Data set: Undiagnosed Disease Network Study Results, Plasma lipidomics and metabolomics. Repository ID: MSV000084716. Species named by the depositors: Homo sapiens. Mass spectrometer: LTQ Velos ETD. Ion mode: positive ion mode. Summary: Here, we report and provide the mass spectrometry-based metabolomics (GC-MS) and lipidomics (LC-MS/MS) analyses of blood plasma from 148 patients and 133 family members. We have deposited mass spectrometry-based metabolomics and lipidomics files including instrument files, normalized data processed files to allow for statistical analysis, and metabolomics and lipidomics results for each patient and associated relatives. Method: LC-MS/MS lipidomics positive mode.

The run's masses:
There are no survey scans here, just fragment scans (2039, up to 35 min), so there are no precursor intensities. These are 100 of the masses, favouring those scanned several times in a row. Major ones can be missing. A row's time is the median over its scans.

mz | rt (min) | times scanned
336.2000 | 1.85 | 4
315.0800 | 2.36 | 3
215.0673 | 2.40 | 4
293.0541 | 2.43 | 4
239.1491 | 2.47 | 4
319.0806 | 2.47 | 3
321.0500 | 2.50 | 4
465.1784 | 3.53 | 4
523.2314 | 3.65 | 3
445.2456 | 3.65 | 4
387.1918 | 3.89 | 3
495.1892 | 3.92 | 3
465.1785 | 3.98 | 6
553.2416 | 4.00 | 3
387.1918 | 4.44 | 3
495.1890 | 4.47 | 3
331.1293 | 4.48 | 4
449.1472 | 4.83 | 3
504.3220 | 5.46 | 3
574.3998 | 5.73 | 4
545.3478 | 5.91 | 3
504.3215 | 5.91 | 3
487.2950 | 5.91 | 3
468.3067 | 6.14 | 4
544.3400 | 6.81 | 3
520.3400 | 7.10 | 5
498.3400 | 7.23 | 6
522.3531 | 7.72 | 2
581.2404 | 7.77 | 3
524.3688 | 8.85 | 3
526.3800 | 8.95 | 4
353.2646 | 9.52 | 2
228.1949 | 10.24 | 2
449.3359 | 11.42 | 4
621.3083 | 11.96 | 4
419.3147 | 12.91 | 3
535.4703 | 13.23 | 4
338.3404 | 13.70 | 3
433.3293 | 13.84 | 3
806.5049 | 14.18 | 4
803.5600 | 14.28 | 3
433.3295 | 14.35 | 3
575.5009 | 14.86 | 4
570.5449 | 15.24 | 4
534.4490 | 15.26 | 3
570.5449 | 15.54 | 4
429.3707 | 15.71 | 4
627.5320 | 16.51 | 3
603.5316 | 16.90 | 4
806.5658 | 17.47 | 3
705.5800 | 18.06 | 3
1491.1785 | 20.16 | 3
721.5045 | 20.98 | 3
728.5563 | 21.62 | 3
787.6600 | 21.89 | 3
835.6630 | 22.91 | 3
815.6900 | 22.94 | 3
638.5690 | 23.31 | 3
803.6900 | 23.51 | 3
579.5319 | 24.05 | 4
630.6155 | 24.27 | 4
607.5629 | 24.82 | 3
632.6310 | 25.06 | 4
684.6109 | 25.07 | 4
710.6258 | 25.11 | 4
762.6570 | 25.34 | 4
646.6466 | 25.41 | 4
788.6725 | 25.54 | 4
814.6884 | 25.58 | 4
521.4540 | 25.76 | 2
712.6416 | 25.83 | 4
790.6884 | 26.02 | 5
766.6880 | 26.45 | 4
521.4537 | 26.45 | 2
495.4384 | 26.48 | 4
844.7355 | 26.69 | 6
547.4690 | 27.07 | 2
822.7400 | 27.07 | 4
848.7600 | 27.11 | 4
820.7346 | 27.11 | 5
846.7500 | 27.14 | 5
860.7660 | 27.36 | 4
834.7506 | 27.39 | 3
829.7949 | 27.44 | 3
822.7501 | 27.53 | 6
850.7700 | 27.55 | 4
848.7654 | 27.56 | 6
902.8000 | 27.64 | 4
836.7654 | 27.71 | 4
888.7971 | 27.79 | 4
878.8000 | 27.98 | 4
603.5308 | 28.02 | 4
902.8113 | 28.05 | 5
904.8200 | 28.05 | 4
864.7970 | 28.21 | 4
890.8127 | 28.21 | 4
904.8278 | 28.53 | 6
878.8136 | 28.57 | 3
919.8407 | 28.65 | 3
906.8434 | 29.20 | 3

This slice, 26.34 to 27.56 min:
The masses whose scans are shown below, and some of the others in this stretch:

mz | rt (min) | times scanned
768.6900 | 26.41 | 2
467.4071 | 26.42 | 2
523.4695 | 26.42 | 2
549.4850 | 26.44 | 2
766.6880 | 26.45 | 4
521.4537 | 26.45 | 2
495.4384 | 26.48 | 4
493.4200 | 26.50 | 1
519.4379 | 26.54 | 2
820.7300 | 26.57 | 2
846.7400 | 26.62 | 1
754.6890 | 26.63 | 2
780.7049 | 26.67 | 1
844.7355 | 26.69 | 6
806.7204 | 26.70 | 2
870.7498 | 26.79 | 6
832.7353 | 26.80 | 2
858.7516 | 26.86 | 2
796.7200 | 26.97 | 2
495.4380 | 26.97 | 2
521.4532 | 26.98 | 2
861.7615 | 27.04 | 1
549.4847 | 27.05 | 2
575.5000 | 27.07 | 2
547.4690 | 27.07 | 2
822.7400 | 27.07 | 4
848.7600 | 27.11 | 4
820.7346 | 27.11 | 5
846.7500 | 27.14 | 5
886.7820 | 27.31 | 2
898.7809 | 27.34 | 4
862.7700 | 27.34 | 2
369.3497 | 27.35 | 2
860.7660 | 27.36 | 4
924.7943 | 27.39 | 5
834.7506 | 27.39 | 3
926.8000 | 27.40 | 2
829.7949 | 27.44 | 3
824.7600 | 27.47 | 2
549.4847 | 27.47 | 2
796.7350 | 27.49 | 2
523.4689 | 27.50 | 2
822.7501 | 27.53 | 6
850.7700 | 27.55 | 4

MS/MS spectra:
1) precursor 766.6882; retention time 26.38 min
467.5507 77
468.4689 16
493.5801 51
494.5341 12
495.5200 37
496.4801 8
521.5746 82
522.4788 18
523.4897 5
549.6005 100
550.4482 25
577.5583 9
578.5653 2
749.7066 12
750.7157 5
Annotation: Ion formula C47H92NO6+; adduct and structure open. A better scan would help confirm this.

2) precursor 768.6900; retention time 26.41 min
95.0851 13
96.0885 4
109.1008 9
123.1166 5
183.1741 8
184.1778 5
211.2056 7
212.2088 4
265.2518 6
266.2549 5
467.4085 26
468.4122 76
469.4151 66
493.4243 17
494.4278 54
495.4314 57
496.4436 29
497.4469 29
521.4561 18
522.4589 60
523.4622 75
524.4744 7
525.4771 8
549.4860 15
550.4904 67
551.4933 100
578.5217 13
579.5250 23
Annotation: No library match. No confident formula. By mass alone: 123.1166 C9H15+, 109.1008 C8H13+, 95.0851 C7H11+.

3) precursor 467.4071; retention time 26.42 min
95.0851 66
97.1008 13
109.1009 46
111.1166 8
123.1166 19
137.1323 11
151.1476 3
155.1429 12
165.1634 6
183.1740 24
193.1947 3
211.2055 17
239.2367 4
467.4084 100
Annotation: Best ion formula, uncertain: C29H55O4+. Confidence 0.66. Likely class: Glycerolipids.
Annotated peaks: 95.0851 C7H11+ | 97.1008 C7H13+ | 109.1009 C8H13+ | 111.1166 C8H15+ | 123.1166 C9H15+ | 137.1323 C10H17+ | 155.1429 C10H19O+ | 165.1634 C12H21+ | 183.1740 C12H23O+ | 193.1947 C14H25+ | 211.2055 C14H27O+ | 239.2367 C16H31O+ | 467.4084 C29H55O4+ precursor

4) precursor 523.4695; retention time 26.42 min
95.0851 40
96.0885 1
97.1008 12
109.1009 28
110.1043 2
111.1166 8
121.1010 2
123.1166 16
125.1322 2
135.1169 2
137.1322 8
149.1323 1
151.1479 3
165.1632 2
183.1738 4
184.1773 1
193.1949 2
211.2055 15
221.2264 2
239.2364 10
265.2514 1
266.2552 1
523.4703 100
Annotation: Ion formula C33H63O4+; adduct and structure open. Confidence 0.96. Likely class: Glycerolipids.
Annotated peaks: 95.0851 C7H11+ | 97.1008 C7H13+ | 109.1009 C8H13+ | 111.1166 C8H15+ | 121.1010 C9H13+ | 123.1166 C9H15+ | 125.1322 C9H17+ | 135.1169 C10H15+ | 137.1322 C10H17+ | 151.1479 C11H19+ | 165.1632 C12H21+ | 183.1738 C12H23O+ | 193.1949 C14H25+ | 211.2055 C14H27O+ | 221.2264 C16H29+ | 239.2364 C16H31O+ | 523.4703 C33H63O4+ precursor

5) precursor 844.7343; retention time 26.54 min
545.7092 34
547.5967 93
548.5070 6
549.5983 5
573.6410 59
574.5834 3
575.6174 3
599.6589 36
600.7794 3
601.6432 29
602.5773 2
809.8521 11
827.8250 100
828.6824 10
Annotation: Best ion formula, uncertain: C53H98NO6+. A better scan would help confirm this. Much of the strong signal is not assigned to this ion.

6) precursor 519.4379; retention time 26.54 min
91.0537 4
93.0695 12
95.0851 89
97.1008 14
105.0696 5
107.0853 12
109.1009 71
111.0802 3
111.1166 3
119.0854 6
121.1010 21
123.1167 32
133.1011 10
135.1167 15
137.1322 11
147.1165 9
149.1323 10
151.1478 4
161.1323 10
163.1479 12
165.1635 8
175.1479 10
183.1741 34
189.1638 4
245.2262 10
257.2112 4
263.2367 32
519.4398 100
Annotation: Ion formula C33H59O4+; adduct and structure open. Confidence 0.94. Likely class: Glycerolipids.
Annotated peaks: 91.0537 C7H7+ | 93.0695 C7H9+ | 95.0851 C7H11+ | 97.1008 C7H13+ | 105.0696 C8H9+ | 107.0853 C8H11+ | 109.1009 C8H13+ | 119.0854 C9H11+ | 121.1010 C9H13+ | 123.1167 C9H15+ | 133.1011 C10H13+ | 135.1167 C10H15+ | 137.1322 C10H17+ | 147.1165 C11H15+ | 149.1323 C11H17+ | 151.1478 C11H19+ | 161.1323 C12H17+ | 163.1479 C12H19+ | 165.1635 C12H21+ | 175.1479 C13H19+ | 183.1741 C12H23O+ | 189.1638 C14H21+ | 245.2262 C18H29+ | 257.2112 C15H29O3+ | 263.2367 C18H31O+ | 519.4398 C33H59O4+ precursor

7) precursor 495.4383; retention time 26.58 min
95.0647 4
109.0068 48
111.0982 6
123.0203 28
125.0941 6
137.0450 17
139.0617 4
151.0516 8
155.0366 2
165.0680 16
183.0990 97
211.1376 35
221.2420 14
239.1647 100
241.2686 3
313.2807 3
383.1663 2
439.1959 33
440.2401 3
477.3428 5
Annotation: Ion formula C31H59O4+; adduct and structure open. A better scan would help confirm this.

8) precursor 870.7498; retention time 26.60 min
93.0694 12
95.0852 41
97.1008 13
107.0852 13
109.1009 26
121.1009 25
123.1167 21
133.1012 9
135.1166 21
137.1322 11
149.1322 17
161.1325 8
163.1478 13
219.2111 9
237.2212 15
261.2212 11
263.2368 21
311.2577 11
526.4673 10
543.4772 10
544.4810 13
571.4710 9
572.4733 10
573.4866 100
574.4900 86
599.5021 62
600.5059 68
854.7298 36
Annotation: Level 3: TG 52:5 | C55H96O6 | [M+NH4]+.
Annotated peaks: 93.0694 C7H9+ | 95.0852 C7H11+ | 97.1008 C7H13+ | 107.0852 C8H11+ | 109.1009 C8H13+ | 121.1009 C9H13+ | 123.1167 C9H15+ | 133.1012 C10H13+ | 135.1166 C10H15+ | 137.1322 C10H17+ | 149.1322 C11H17+ | 161.1325 C12H17+ | 163.1478 C12H19+ | 219.2111 C16H27+ | 237.2212 C16H29O+ | 261.2212 C18H29O+ | 263.2368 C18H31O+ | 311.2577 C19H35O3+ | 543.4772 C36H63O3+ | 571.4710 C37H63O4+ | 573.4866 C37H65O4+ | 599.5021 C39H67O4+

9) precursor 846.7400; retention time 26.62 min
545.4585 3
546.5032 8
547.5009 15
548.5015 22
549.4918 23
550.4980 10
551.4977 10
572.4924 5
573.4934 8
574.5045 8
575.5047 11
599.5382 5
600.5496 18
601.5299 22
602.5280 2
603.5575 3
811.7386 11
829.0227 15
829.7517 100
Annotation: Ion formula C53H98NO6+; adduct and structure open. What was isolated is the M+2 isotope of that ion.

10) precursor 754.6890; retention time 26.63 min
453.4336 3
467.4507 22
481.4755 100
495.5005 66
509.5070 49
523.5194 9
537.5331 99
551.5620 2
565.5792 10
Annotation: Ion formula C46H92NO6+; adduct and structure open. A better scan would help confirm this.

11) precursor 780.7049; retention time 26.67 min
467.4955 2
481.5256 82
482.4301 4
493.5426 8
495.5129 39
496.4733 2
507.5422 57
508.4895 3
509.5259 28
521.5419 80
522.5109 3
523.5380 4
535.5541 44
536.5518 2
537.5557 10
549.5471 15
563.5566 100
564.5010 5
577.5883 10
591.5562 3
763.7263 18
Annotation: Best ion formula, uncertain: C48H94NO6+. A better scan would help confirm this.

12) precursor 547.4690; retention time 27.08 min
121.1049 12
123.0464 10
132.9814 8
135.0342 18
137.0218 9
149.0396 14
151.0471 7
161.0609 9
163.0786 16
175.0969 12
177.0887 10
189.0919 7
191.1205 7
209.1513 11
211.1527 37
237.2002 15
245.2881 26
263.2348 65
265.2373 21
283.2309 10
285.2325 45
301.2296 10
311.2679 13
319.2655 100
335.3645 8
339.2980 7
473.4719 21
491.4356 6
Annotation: Ion formula C35H63O4+; adduct and structure open. A better scan would help confirm this.

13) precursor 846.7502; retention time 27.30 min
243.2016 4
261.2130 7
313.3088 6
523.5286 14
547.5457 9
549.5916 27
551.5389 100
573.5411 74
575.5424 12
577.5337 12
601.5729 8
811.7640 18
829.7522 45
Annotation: Ion formula C53H100NO6+; adduct and structure open. A better scan would help confirm this.

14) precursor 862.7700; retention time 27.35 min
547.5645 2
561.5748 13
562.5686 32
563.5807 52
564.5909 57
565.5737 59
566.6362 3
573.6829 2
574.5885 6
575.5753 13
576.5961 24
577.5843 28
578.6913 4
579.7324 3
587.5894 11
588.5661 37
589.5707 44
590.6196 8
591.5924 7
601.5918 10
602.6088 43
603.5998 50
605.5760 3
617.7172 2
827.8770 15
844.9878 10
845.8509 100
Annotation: Best ion formula, uncertain: C54H102NO6+. What was isolated is the M+2 isotope of that ion.

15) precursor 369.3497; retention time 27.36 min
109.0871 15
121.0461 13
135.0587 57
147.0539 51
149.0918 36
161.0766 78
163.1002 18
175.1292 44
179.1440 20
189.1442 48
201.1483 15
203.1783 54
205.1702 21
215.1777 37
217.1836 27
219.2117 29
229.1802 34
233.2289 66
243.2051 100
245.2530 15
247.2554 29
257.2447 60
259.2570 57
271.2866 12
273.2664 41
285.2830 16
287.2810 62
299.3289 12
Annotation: Ion formula C27H45+; adduct and structure open. A better scan would help confirm this. Much of the strong signal is not assigned to this ion.

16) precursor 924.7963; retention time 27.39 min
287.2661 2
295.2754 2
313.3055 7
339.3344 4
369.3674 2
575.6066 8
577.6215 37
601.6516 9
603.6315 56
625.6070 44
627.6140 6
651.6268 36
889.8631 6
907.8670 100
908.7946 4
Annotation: Best ion formula, uncertain: C59H106NO6+.

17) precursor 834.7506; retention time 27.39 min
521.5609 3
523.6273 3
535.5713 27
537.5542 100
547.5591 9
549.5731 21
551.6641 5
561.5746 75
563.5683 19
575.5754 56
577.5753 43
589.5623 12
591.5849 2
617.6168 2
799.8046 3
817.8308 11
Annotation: Ion formula C52H100NO6+; adduct and structure open. A better scan would help confirm this.

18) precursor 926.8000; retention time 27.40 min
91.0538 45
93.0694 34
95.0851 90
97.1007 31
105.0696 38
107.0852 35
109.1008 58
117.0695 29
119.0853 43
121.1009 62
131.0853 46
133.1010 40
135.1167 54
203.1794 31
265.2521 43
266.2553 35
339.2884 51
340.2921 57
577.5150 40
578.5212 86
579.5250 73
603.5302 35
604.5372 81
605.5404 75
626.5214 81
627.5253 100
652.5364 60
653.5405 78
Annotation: Best ion formula, uncertain: C59H106NO6+. What was isolated is the M+2 isotope of that ion. Confidence 0.77.

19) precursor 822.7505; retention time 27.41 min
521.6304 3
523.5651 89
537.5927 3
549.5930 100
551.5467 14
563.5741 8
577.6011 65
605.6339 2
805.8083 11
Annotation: Ion formula C51H100NO6+; adduct and structure open. A better scan would help confirm this.

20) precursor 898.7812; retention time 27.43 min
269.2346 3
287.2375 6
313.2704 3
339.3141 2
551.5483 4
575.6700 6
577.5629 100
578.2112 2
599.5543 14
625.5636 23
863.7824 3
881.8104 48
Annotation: Ion formula C57H104NO6+; adduct and structure open. A better scan would help confirm this.

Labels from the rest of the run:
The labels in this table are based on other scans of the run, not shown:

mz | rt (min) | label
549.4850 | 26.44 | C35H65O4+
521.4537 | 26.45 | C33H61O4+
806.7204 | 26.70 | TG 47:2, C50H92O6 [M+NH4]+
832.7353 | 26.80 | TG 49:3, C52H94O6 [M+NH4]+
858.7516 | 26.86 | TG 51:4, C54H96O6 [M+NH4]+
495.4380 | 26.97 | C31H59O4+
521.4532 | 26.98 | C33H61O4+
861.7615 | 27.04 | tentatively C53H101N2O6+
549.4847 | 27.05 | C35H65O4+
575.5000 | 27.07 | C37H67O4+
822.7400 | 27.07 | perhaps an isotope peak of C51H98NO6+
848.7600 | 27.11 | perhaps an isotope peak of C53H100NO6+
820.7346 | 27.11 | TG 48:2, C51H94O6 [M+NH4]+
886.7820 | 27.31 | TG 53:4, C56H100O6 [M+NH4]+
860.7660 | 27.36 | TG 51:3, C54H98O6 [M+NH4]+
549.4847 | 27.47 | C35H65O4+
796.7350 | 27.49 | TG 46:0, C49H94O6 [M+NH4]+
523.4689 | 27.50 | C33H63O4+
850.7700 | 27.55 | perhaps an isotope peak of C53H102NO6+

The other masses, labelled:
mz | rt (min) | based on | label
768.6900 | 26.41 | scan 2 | unlabelled
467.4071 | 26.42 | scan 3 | tentatively C29H55O4+
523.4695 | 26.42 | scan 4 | C33H63O4+
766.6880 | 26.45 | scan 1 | probably C47H92NO6+
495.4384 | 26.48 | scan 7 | probably C31H59O4+
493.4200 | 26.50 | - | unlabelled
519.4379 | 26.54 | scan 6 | C33H59O4+
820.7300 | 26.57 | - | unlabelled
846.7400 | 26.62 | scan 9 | perhaps an isotope peak of C53H98NO6+
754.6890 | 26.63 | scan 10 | probably C46H92NO6+
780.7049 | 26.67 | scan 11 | tentatively C48H94NO6+
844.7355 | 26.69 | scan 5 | tentatively C53H98NO6+ (the spectrum may be mixed)
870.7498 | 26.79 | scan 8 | TG 52:5, C55H96O6 [M+NH4]+
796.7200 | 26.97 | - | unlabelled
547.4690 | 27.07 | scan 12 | probably C35H63O4+
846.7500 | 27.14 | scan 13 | probably C53H100NO6+
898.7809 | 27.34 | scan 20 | probably C57H104NO6+
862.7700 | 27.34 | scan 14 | perhaps an isotope peak of C54H102NO6+
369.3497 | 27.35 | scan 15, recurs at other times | probably C27H45+ (the spectrum may be mixed) (perhaps background, or a peak's tail)
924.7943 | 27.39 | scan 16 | tentatively C59H106NO6+
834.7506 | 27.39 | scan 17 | probably C52H100NO6+
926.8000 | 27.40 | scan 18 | perhaps an isotope peak of C59H106NO6+
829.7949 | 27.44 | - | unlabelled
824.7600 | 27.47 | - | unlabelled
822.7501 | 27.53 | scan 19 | probably C51H100NO6+